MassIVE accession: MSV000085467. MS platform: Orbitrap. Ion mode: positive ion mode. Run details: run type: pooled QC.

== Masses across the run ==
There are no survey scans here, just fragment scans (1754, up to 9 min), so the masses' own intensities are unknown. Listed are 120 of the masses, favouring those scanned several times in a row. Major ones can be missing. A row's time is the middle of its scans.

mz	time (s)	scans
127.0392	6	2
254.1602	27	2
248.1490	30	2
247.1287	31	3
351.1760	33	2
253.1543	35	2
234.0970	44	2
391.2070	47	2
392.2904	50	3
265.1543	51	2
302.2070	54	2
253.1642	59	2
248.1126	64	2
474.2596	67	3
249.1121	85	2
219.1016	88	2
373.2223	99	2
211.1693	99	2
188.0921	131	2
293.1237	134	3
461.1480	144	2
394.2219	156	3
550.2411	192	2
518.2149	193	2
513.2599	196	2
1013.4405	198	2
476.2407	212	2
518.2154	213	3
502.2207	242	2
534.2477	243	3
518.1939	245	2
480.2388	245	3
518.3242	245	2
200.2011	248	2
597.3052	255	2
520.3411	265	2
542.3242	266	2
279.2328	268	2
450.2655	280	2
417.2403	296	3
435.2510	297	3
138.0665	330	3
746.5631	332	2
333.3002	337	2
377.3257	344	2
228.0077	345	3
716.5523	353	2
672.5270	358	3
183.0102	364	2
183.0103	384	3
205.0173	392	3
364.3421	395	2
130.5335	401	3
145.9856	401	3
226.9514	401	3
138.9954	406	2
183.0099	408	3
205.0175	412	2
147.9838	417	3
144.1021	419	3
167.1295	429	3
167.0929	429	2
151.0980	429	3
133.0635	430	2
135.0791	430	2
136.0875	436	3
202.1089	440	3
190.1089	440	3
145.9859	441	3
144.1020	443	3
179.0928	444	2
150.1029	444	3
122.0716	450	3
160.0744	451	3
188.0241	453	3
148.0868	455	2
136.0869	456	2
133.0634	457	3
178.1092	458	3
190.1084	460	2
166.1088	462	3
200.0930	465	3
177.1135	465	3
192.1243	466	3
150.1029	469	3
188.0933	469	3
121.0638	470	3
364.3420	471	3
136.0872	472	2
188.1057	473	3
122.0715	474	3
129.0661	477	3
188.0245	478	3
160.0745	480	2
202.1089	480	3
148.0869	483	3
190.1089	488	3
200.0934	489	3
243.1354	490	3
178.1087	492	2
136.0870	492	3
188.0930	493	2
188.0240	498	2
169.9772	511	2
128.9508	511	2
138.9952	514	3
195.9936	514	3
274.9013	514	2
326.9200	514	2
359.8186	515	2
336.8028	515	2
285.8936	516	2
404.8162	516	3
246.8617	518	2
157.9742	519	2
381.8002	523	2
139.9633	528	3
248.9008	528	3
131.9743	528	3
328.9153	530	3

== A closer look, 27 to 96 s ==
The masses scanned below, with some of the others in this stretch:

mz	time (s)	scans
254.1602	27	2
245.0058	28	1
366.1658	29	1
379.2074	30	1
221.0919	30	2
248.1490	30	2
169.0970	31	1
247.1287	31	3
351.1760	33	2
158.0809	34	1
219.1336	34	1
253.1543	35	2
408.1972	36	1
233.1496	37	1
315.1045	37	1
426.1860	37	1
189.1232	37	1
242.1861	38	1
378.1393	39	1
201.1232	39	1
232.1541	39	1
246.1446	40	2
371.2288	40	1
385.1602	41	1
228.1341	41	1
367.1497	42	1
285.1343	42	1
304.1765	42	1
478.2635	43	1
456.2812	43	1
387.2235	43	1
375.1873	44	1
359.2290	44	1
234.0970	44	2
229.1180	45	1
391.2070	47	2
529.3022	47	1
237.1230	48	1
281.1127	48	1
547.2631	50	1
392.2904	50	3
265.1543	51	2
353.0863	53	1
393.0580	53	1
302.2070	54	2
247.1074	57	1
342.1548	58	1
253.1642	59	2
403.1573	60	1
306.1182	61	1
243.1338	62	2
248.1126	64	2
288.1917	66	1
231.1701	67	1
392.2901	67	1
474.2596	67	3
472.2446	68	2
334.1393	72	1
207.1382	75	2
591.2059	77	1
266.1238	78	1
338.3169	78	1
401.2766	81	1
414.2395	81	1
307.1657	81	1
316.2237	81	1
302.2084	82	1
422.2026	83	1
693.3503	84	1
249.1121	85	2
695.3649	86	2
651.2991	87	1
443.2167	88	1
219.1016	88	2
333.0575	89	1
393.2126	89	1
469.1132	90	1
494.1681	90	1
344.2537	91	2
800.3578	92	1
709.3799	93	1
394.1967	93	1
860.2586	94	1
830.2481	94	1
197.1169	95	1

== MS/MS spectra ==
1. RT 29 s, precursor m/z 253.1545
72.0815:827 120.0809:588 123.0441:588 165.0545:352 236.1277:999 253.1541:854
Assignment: Likely N-(4-aminobutyl)-3-(3,4-dihydroxyphenyl)propanimidic acid, NCCCCNC(=O)CCc1ccc(O)c(O)c1 (C13H20N2O3, [M+H]+). Class: Phenols.
Peak formulas, by exact mass: 72.0815: C4H10N+; 120.0809: C8H10N+; 123.0441: C7H7O2+; 165.0545: C9H9O3+; 236.1277: C13H18NO3+; 253.1541: precursor
Candidates for C13H20N2O3 [M+H]+, with the chance of each: N-(4-aminobutyl)-3-(3,4-dihydroxyphenyl)propanimidic acid, NCCCCNC(=O)CCc1ccc(O)c(O)c1, p=0.76; something else, p=0.24

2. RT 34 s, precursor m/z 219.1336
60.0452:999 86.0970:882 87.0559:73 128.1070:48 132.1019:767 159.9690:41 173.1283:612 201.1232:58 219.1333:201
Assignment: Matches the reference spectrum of Serylleucine. Formula C9H18N2O4, ion [M+H]+, structure CC(C)CC(NC(=O)C(N)CO)C(=O)O. Stereochemistry is not determined.
Peak formulas, by exact mass: 60.0452: C2H6NO+; 86.0970: C5H12N+; 87.0559: C3H7N2O+; 128.1070: C7H14NO+; 132.1019: C6H14NO2+; 173.1283: C8H17N2O2+; 201.1232: C9H17N2O3+; 219.1333: precursor

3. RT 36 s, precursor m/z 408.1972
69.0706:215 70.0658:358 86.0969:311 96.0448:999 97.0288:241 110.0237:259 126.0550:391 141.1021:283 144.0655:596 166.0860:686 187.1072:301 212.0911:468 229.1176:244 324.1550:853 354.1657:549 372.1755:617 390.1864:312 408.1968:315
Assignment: Likely formula C16H29N3O9 ([M+H]+, ion C16H30N3O9+).
Peak formulas, by exact mass: 69.0706: C5H9+; 70.0658: C4H8N+; 86.0969: C5H12N+; 96.0448: C5H6NO+; 97.0288: C5H5O2+; 110.0237: C5H4NO2+; 126.0550: C6H8NO2+; 141.1021: C7H13N2O+; 144.0655: C6H10NO3+; 166.0860: C9H12NO2+; 187.1072: C8H15N2O3+; 212.0911: C10H14NO4+; 229.1176: C10H17N2O4+; 324.1550: C15H22N3O5+; 354.1657: C16H24N3O6+; 372.1755: C16H26N3O7+; 390.1864: C16H28N3O8+; 408.1968: precursor

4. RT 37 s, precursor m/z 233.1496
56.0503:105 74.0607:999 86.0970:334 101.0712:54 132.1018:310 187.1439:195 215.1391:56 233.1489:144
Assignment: Ion formula C10H21N2O4+; adduct and structure open. Class: Carboxylic acids and derivatives.
Peak formulas, by exact mass: 56.0503: C3H6N+; 74.0607: C3H8NO+; 86.0970: C5H12N+; 101.0712: C4H9N2O+; 132.1018: C6H14NO2+; 187.1439: C9H19N2O2+; 215.1391: C10H19N2O3+; 233.1489: precursor

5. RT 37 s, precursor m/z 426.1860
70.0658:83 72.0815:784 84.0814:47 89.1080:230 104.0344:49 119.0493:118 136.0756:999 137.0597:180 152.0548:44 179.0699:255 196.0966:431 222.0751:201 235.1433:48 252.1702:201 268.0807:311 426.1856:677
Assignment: Ion formula C19H28N3O8+; adduct and structure open. Another ion of the same compound would help confirm this.
Peak formulas, by exact mass: 70.0658: C4H8N+; 72.0815: C4H10N+; 84.0814: C5H10N+; 89.1080: C4H13N2+; 104.0344: C3H6NO3+; 119.0493: C8H7O+; 136.0756: C8H10NO+; 137.0597: C8H9O2+; 152.0548: C4H10NO5+; 179.0699: C10H11O3+; 196.0966: C10H14NO3+; 235.1433: C13H19N2O2+; 252.1702: C13H22N3O2+; 268.0807: C12H14NO6+; 426.1856: precursor

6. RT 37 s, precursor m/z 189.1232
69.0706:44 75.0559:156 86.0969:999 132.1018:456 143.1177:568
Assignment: Likely formula C8H16N2O3 ([M+H]+, ion C8H17N2O3+). Class: Carboxylic acids and derivatives.
Peak formulas, by exact mass: 69.0706: C5H9+; 75.0559: C2H7N2O+; 86.0969: C5H12N+; 132.1018: C6H14NO2+; 143.1177: C7H15N2O+
Candidates for C8H16N2O3 [M+H]+, with the chance of each: Gly-Ile, CCC(C)C(NC(=O)CN)C(=O)O, p=0.16; Gly-Leu, CC(C)CC(NC(=O)CN)C(=O)O, p=0.12; something else, p=0.72

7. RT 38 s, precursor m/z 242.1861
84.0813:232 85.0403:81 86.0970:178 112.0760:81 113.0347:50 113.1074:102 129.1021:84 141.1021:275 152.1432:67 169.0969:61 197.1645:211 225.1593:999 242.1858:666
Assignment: Likely formula C12H23N3O2 ([M+H]+, ion C12H24N3O2+).
Peak formulas, by exact mass: 84.0813: C5H10N+; 85.0403: C3H5N2O+; 86.0970: C5H12N+; 112.0760: C6H10NO+; 113.0347: C4H5N2O2+; 113.1074: C6H13N2+; 129.1021: C6H13N2O+; 141.1021: C7H13N2O+; 152.1432: C10H18N+; 169.0969: C8H13N2O2+; 197.1645: C11H21N2O+; 225.1593: C12H21N2O2+; 242.1858: precursor
Candidates for C12H23N3O2 [M+H]+, with the chance of each: 3-(4-aminobutyl)-6-(2-methylpropyl)piperazine-2,5-dione, CC(C)CC1NC(=O)C(CCCCN)NC1=O, p=0.40; 3-(4-aminobutyl)-6-[(2S)-butan-2-yl]piperazine-2,5-dione, CCC(C)C1NC(=O)C(CCCCN)NC1=O (in silico), p=0.10; something else, p=0.50

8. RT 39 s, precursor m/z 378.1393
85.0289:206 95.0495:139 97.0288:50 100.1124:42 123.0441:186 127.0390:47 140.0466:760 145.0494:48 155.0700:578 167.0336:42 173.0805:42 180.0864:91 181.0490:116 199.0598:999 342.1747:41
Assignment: Glucosyringic acid, COc1cc(C(=O)O)cc(OC)c1OC1OC(CO)C(O)C(O)C1O or a close isomer (C15H20O10, [M+NH4]+). Class: Tannins.
Peak formulas, by exact mass: 85.0289: C4H5O2+; 95.0495: C6H7O+; 97.0288: C5H5O2+; 123.0441: C7H7O2+; 127.0390: C6H7O3+; 140.0466: C7H8O3+•; 145.0494: C6H9O4+; 155.0700: C8H11O3+; 167.0336: C8H7O4+; 173.0805: C8H13O4+; 180.0864: C6H14NO5+; 181.0490: C9H9O4+; 199.0598: C9H11O5+
Candidates for C15H20O10 [M+NH4]+, with the chance of each: Glucosyringic acid, COc1cc(C(=O)O)cc(OC)c1OC1OC(CO)C(O)C(O)C1O, p=0.40; Benzoic acid + 1O, 2MeO, O-Hex, COc1cc(C(=O)OC2OC(CO)C(O)C(O)C2O)cc(OC)c1O, p=0.12; something else, p=0.48

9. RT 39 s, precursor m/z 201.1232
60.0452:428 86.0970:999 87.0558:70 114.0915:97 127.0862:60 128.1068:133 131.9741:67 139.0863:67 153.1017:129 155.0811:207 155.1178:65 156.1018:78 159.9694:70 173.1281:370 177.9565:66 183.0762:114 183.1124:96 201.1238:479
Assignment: Elutes with scan 2, and together they fit one molecule, C9H18N2O4, as [M+H]+ there and [M+H-H2O]+ here. The ion is then C9H17N2O3+.
Peak formulas, by exact mass: 60.0452: C2H6NO+; 86.0970: C5H12N+; 87.0558: C3H7N2O+; 114.0915: C6H12NO+; 127.0862: C6H11N2O+; 128.1068: C7H14NO+; 139.0863: C7H11N2O+; 153.1017: C8H13N2O+; 155.0811: C7H11N2O2+; 155.1178: C8H15N2O+; 156.1018: C8H14NO2+; 173.1281: C8H17N2O2+; 183.1124: C9H15N2O2+; 201.1238: precursor

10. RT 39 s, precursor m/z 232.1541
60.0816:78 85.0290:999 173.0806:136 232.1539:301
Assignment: acylcarnitine; CAR 4:0; C11H21NO4; [M+H]+.
Peak formulas, by exact mass: 60.0816: C3H10N+; 85.0290: C4H5O2+; 173.0806: C8H13O4+; 232.1539: precursor

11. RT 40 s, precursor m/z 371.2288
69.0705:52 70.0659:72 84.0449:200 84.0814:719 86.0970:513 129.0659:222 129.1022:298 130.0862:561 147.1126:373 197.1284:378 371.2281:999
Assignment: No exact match. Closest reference: PyroGlu-Pro-Lys, NCCCCC(NC(=O)C1CCCN1C(=O)C1CCC(=O)N1)C(=O)O ([M+H]+ 355.1976), shifted by +16.0313 (+CH4). (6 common, 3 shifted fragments) Formula C17H30N4O5, [M+H]+. Treat the relationship as a lead only.
Peak formulas, by exact mass: 70.0659: C4H8N+; 84.0449: C4H6NO+; 84.0814: C5H10N+; 86.0970: C5H12N+; 129.1022: C6H13N2O+; 130.0862: C6H12NO2+; 147.1126: C6H15N2O2+; 197.1284: C10H17N2O2+; 371.2281: precursor

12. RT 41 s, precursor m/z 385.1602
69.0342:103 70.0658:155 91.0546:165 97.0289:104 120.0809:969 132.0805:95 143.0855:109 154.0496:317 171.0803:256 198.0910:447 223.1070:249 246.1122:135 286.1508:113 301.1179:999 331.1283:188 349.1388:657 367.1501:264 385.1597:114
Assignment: Likely formula C17H24N2O8 ([M+H]+, ion C17H25N2O8+).
Peak formulas, by exact mass: 69.0342: C4H5O+; 70.0658: C4H8N+; 91.0546: C7H7+; 97.0289: C5H5O2+; 120.0809: C8H10N+; 132.0805: C9H10N+; 143.0855: C11H11+; 154.0496: C7H8NO3+; 171.0803: C12H11O+; 198.0910: C13H12NO+; 223.1070: C11H15N2O3+; 246.1122: C14H16NO3+; 301.1179: C16H17N2O4+; 331.1283: C17H19N2O5+; 349.1388: C17H21N2O6+; 367.1501: C17H23N2O7+; 385.1597: precursor
Candidates for C17H24N2O8 [M+H]+, with the chance of each: O=C(O)CNC(=O)C(Cc1ccccc1)NCC(=O)C(O)C(O)C(O)CO (in silico), p=0.09; O=C(O)CNC(=O)C(Cc1ccccc1)NCC1(O)OC(CO)C(O)C1O (in silico), p=0.06; something else, p=0.85

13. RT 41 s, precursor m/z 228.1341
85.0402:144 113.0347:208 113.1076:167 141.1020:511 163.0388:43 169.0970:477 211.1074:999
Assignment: Likely formula C10H17N3O3 ([M+H]+, ion C10H18N3O3+). Class: Carboxylic acids and derivatives.
Peak formulas, by exact mass: 85.0402: C3H5N2O+; 113.0347: C4H5N2O2+; 113.1076: C6H13N2+; 141.1020: C7H13N2O+; 169.0970: C8H13N2O2+; 211.1074: C10H15N2O3+
Candidates for C10H17N3O3 [M+H]+, with the chance of each: Cordycedipeptide A, CCC(C)C1NC(=O)C(CC(N)=O)NC1=O, p=0.39; CC(C)CC1NC(=O)C(CC(N)=O)NC1=O, p=0.20; something else, p=0.41

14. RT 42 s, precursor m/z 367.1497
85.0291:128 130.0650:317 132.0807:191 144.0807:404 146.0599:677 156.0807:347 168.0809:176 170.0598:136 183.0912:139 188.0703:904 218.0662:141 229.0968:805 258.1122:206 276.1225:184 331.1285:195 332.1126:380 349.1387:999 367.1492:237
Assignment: Ion formula C17H23N2O7+; adduct and structure open.
Peak formulas, by exact mass: 85.0291: C4H5O2+; 130.0650: C9H8N+; 132.0807: C9H10N+; 144.0807: C10H10N+; 146.0599: C9H8NO+; 156.0807: C11H10N+; 168.0809: C12H10N+; 170.0598: C11H8NO+; 183.0912: C12H11N2+; 188.0703: C11H10NO2+; 218.0662: C8H12NO6+; 229.0968: C13H13N2O2+; 258.1122: C15H16NO3+; 276.1225: C15H18NO4+; 331.1285: C17H19N2O5+; 332.1126: C17H18NO6+; 349.1387: C17H21N2O6+; 367.1492: precursor

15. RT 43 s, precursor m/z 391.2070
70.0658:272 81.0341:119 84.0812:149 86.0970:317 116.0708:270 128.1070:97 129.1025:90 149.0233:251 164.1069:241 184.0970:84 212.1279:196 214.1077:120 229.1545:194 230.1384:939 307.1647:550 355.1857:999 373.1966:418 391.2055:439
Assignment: Likely formula C17H30N2O8 ([M+H]+, ion C17H31N2O8+). Class: Carboxylic acids and derivatives.
Peak formulas, by exact mass: 70.0658: C4H8N+; 81.0341: C5H5O+; 84.0812: C5H10N+; 86.0970: C5H12N+; 116.0708: C5H10NO2+; 128.1070: C7H14NO+; 129.1025: C6H13N2O+; 149.0233: C8H5O3+; 164.1069: C10H14NO+; 184.0970: C9H14NO3+; 212.1279: C11H18NO3+; 214.1077: C10H16NO4+; 229.1545: C11H21N2O3+; 230.1384: C11H20NO4+; 307.1647: C16H23N2O4+; 355.1857: C17H27N2O6+; 373.1966: C17H29N2O7+; 391.2055: precursor
Candidates for C17H30N2O8 [M+H]+, with the chance of each: CC(C)CC(NCC(=O)C(O)C(O)C(O)CO)C(=O)N1CCCC1C(=O)O (in silico), p=0.15; something else, p=0.85

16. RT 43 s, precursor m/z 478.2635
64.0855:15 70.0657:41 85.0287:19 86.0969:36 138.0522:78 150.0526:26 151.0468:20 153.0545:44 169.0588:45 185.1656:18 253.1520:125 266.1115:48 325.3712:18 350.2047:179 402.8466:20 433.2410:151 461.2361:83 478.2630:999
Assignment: Likely formula C21H37N5O6 ([M+Na]+, ion C21H37N5NaO6+).
Peak formulas, by exact mass: 70.0657: C4H8N+; 85.0287: C4H5O2+; 86.0969: C5H12N+; 138.0522: C5H9NNaO2+; 150.0526: C6H9NNaO2+; 153.0545: C8H9O3+; 169.0588: C5H10N2NaO3+; 185.1656: C10H21N2O+; 266.1115: C10H17N3NaO4+; 433.2410: C20H34N4NaO5+; 461.2361: C21H34N4NaO6+; 478.2630: precursor

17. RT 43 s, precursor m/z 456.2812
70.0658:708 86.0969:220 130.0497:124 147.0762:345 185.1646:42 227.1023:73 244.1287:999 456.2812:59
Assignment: Appears at about the same time as scan 16, and together they fit one molecule, C21H37N5O6, as [M+Na]+ there and [M+H]+ here. So this ion is probably C21H38N5O6+.
Peak formulas, by exact mass: 70.0658: C4H8N+; 86.0969: C5H12N+; 130.0497: C5H8NO3+; 147.0762: C5H11N2O3+; 185.1646: C10H21N2O+; 227.1023: C10H15N2O4+; 244.1287: C10H18N3O4+; 456.2812: precursor

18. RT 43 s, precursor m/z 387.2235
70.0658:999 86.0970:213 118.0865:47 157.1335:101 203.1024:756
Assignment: Likely formula C17H30N4O6 ([M+H]+, ion C17H31N4O6+).
Peak formulas, by exact mass: 70.0658: C4H8N+; 86.0970: C5H12N+; 118.0865: C5H12NO2+; 157.1335: C8H17N2O+; 203.1024: C8H15N2O4+

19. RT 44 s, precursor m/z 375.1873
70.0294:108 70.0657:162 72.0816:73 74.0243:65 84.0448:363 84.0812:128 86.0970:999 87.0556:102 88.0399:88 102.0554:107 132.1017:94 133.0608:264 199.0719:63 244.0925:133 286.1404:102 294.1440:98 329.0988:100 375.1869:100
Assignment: Likely formula C15H26N4O7 ([M+H]+, ion C15H27N4O7+).
Peak formulas, by exact mass: 70.0294: C3H4NO+; 70.0657: C4H8N+; 72.0816: C4H10N+; 74.0243: C2H4NO2+; 84.0448: C4H6NO+; 84.0812: C5H10N+; 86.0970: C5H12N+; 87.0556: C3H7N2O+; 88.0399: C3H6NO2+; 102.0554: C4H8NO2+; 132.1017: C6H14NO2+; 133.0608: C4H9N2O3+; 199.0719: C8H11N2O4+; 244.0925: C9H14N3O5+; 286.1404: C12H20N3O5+; 294.1440: C14H20N3O4+; 375.1869: precursor

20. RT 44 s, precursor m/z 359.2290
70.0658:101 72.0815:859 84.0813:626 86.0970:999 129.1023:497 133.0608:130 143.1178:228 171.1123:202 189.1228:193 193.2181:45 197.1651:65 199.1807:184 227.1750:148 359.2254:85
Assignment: Likely formula C16H30N4O5 ([M+H]+, ion C16H31N4O5+).
Peak formulas, by exact mass: 70.0658: C4H8N+; 72.0815: C4H10N+; 84.0813: C5H10N+; 86.0970: C5H12N+; 129.1023: C6H13N2O+; 133.0608: C4H9N2O3+; 143.1178: C7H15N2O+; 171.1123: C8H15N2O2+; 189.1228: C8H17N2O3+; 197.1651: C11H21N2O+; 199.1807: C11H23N2O+; 227.1750: C12H23N2O2+; 359.2254: precursor

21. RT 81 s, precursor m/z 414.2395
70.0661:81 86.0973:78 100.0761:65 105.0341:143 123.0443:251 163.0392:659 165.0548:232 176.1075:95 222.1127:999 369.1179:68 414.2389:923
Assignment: Likely formula C23H31N3O4 ([M+H]+, ion C23H32N3O4+). Class: Benzene and substituted derivatives.
Peak formulas, by exact mass: 70.0661: C4H8N+; 86.0973: C5H12N+; 100.0761: C5H10NO+; 105.0341: C7H5O+; 123.0443: C7H7O2+; 163.0392: C9H7O3+; 165.0548: C9H9O3+; 176.1075: C11H14NO+; 222.1127: C12H16NO3+; 414.2389: precursor
Candidates for C23H31N3O4 [M+H]+, with the chance of each: O=C(CCc1ccc(O)c(O)c1)NCCCNCCCCNC(=O)c1ccccc1 (in silico), p=0.20; something else, p=0.80

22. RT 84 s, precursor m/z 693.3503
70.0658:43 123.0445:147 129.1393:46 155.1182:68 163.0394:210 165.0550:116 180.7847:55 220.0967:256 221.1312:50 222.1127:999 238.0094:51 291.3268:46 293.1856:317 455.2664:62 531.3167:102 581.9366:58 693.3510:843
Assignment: Likely O=C(C=Cc1ccc(O)c(O)c1)NCCCN(CCCCNCCCNC(=O)CCc1ccc(O)c(O)c1)C(=O)CCc1ccc(O)c(O)c1 (C37H48N4O9, [M+H]+). Class: Phenols.
Peak formulas, by exact mass: 70.0658: C4H8N+; 123.0445: C7H7O2+; 129.1393: C7H17N2+; 155.1182: C8H15N2O+; 163.0394: C9H7O3+ caffeoyl acylium; 165.0550: C9H9O3+; 220.0967: C12H14NO3+; 222.1127: C12H16NO3+; 293.1856: C16H25N2O3+; 531.3167: C28H43N4O6+; 693.3510: precursor
Candidates for C37H48N4O9 [M+H]+, with the chance of each: O=C(C=Cc1ccc(O)c(O)c1)NCCCN(CCCCNCCCNC(=O)CCc1ccc(O)c(O)c1)C(=O)CCc1ccc(O)c(O)c1, p=0.76; something else, p=0.24

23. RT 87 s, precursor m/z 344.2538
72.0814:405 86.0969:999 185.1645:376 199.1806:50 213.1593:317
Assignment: Likely formula C17H33N3O4 ([M+H]+, ion C17H34N3O4+). Class: Polypeptides.
Peak formulas, by exact mass: 72.0814: C4H10N+; 86.0969: C5H12N+; 185.1645: C10H21N2O+; 199.1806: C11H23N2O+; 213.1593: C11H21N2O2+
Candidates for C17H33N3O4 [M+H]+, with the chance of each: Val-Ile-Ile, CCC(C)C(NC(=O)C(NC(=O)C(N)C(C)C)C(C)CC)C(=O)O, p=0.06; Val-Ile-Leu, CCC(C)C(NC(=O)C(N)C(C)C)C(=O)NC(CC(C)C)C(=O)O, p=0.04; Val-Leu-Ile, CCC(C)C(NC(=O)C(CC(C)C)NC(=O)C(N)C(C)C)C(=O)O, p=0.03; something else, p=0.87

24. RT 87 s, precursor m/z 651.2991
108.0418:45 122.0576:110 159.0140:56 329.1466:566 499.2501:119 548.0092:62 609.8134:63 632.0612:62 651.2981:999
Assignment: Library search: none. Formula candidates: C33H47O13+ 0.24.

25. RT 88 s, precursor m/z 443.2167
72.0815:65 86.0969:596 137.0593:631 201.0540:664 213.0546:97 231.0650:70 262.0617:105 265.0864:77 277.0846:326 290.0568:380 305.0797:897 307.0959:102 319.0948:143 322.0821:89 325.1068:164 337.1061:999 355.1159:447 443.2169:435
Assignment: Tentative composition C24H31N2O6+.

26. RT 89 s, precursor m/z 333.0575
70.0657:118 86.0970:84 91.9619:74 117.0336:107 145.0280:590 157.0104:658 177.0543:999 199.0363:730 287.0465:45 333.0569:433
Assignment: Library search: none. Formula candidates: C12H17N2O5S2+ 0.53. Top candidate: [M+H]+ of C12H16N2O5S2. Under C12H17N2O5S2+: assigned ions: 177.0543 C10H9O3+, 145.0280 C9H5O2+, 117.0336 C8H5O+, 91.9619 CH2NS2+, 86.0970 C5H12N+, 70.0657 C4H8N+.

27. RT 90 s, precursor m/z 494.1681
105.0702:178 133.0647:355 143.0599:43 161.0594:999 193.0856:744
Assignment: Likely formula C20H28O11S ([M+NH4]+, ion C20H32NO11S+). Another ion of the same compound would help confirm this.
Peak formulas, by exact mass: 105.0702: C8H9+; 133.0647: C9H9O+; 161.0594: C10H9O2+; 193.0856: C11H13O3+

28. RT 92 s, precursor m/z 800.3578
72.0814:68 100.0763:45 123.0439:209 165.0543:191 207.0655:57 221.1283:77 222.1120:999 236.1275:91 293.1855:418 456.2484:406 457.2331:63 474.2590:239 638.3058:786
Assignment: Likely formula C40H53N3O14 ([M+H]+, ion C40H54N3O14+).
Peak formulas, by exact mass: 72.0814: C4H10N+; 100.0763: C5H10NO+; 123.0439: C7H7O2+; 165.0543: C9H9O3+; 207.0655: C11H11O4+; 221.1283: C12H17N2O2+; 222.1120: C12H16NO3+; 236.1275: C13H18NO3+; 293.1855: C16H25N2O3+; 456.2484: C25H34N3O5+; 457.2331: C25H33N2O6+; 474.2590: C25H36N3O6+

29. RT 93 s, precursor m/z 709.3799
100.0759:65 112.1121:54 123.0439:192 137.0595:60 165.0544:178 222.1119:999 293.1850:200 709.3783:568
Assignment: Tentative composition C38H53N4O9+.
Peak formulas, by exact mass: 100.0759: C5H10NO+; 112.1121: C7H14N+; 123.0439: C7H7O2+; 137.0595: C8H9O2+; 165.0544: C9H9O3+; 222.1119: C12H16NO3+; 293.1850: C16H25N2O3+; 709.3783: precursor

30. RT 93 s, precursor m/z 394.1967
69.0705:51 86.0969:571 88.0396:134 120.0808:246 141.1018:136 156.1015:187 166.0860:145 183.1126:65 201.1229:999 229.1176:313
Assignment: Tentatively Asp-Ile-Phe, CCC(C)C(NC(=O)C(N)CC(=O)O)C(=O)NC(Cc1ccccc1)C(=O)O or a related isomer (C19H27N3O6, [M+H]+). Class: Polypeptides.
Peak formulas, by exact mass: 69.0705: C5H9+; 86.0969: C5H12N+; 88.0396: C3H6NO2+; 120.0808: C8H10N+; 141.1018: C7H13N2O+; 156.1015: C8H14NO2+; 166.0860: C9H12NO2+; 183.1126: C9H15N2O2+; 201.1229: C9H17N2O3+; 229.1176: C10H17N2O4+

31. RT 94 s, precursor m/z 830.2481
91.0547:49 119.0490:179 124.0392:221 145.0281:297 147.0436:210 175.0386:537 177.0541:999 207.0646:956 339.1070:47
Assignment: Tentative composition C39H44NO19+.
Peak formulas, by exact mass: 91.0547: C7H7+; 119.0490: C8H7O+; 124.0392: C6H6NO2+; 145.0281: C9H5O2+; 147.0436: C9H7O2+; 175.0386: C10H7O3+; 177.0541: C10H9O3+; 207.0646: C11H11O4+; 339.1070: C16H19O8+

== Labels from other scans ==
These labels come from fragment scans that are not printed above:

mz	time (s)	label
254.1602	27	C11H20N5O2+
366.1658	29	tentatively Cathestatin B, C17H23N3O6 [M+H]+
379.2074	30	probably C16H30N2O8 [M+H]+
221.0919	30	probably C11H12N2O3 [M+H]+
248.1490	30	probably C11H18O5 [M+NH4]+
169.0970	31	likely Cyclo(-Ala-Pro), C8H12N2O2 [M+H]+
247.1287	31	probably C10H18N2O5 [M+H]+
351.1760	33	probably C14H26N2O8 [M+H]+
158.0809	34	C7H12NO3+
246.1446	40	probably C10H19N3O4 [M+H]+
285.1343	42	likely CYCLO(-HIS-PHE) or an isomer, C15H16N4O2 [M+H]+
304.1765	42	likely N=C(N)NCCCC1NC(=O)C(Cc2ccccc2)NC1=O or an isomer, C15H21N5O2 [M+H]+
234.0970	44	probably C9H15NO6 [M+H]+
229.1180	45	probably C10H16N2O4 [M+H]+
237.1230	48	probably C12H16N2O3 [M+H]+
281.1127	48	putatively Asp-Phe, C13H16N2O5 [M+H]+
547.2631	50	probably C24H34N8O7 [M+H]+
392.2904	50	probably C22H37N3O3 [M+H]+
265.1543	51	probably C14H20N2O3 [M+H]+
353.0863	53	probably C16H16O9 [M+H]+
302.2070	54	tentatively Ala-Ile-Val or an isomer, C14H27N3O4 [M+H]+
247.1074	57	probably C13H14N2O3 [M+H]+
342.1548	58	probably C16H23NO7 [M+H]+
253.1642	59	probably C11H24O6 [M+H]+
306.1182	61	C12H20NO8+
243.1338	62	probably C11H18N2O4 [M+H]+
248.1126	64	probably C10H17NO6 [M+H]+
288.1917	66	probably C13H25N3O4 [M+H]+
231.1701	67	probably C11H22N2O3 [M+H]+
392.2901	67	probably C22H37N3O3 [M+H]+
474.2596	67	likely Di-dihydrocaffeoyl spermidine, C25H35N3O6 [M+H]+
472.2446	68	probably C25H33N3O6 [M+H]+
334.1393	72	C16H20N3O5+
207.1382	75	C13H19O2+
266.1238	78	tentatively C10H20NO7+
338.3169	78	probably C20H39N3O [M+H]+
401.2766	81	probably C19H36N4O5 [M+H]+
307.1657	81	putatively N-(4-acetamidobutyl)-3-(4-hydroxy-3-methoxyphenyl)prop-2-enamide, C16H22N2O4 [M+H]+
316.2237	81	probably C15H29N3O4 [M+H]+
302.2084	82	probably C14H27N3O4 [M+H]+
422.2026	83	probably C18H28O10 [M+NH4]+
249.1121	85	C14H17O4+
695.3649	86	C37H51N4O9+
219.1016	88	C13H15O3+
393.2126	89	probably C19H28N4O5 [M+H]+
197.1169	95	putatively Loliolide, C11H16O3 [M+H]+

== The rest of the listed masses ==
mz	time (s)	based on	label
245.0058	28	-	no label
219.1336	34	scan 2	putatively Serylleucine or an isomer, C9H18N2O4 [M+H]+
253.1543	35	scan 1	likely N-(4-aminobutyl)-3-(3,4-dihydroxyphenyl)propanimidic acid, C13H20N2O3 [M+H]+
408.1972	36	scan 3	probably C16H29N3O9 [M+H]+
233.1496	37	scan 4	C10H21N2O4+
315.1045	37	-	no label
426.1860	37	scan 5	probably C19H28N3O8+
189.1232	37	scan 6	probably C8H16N2O3 [M+H]+
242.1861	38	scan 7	probably C12H23N3O2 [M+H]+
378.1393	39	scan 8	Glucosyringic acid or an isomer, C15H20O10 [M+NH4]+
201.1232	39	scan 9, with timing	probably [M+H-H2O]+ of the molecule that gives 219.1336 (putatively Serylleucine or an isomer)
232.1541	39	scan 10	CAR 4:0, C11H21NO4 [M+H]+
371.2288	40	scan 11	probably C17H30N4O5 [M+H]+
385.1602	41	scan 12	probably C17H24N2O8 [M+H]+
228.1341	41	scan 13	probably C10H17N3O3 [M+H]+
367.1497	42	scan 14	C17H23N2O7+
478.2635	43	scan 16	probably C21H37N5O6 [M+Na]+
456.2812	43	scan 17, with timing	probably [M+H]+ of the molecule that gives 478.2635 (C21H37N5O6)
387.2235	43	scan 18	probably C17H30N4O6 [M+H]+
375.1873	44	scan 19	probably C15H26N4O7 [M+H]+
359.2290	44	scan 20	probably C16H30N4O5 [M+H]+
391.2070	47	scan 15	probably C17H30N2O8 [M+H]+
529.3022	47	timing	probably [2M+H]+ of the molecule that gives 265.1543 (C14H20N2O3)
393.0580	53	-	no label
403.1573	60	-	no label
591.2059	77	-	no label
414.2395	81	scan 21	probably C23H31N3O4 [M+H]+
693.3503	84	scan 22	likely O=C(C=Cc1ccc(O)c(O)c1)NCCCN(CCCCNCCCNC(=O)CCc1ccc(O)c(O)c1)C(=O)CCc1ccc(O)c(O)c1, C37H48N4O9 [M+H]+
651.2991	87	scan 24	no label
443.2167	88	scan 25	tentatively C24H31N2O6+
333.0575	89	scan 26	no label
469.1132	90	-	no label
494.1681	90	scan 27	probably C20H28O11S [M+NH4]+
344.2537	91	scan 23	probably C17H33N3O4 [M+H]+
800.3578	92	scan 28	probably C40H53N3O14 [M+H]+
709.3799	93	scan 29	tentatively C38H53N4O9+
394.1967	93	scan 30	tentatively Asp-Ile-Phe or an isomer, C19H27N3O6 [M+H]+
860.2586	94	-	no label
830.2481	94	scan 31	tentatively C39H44NO19+

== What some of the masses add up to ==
- At 34 s, 2 masses probably come from one molecule, putatively Serylleucine or an isomer (C9H18N2O4): 219.1336 [M+H]+ and 201.1232 [M+H-H2O]+.
- At 43 s, 2 masses probably come from one molecule, C21H37N5O6: 478.2635 [M+Na]+ and 456.2812 [M+H]+.
- At 51 s, 2 masses probably come from one molecule, C14H20N2O3: 265.1543 [M+H]+ and 529.3022 [2M+H]+.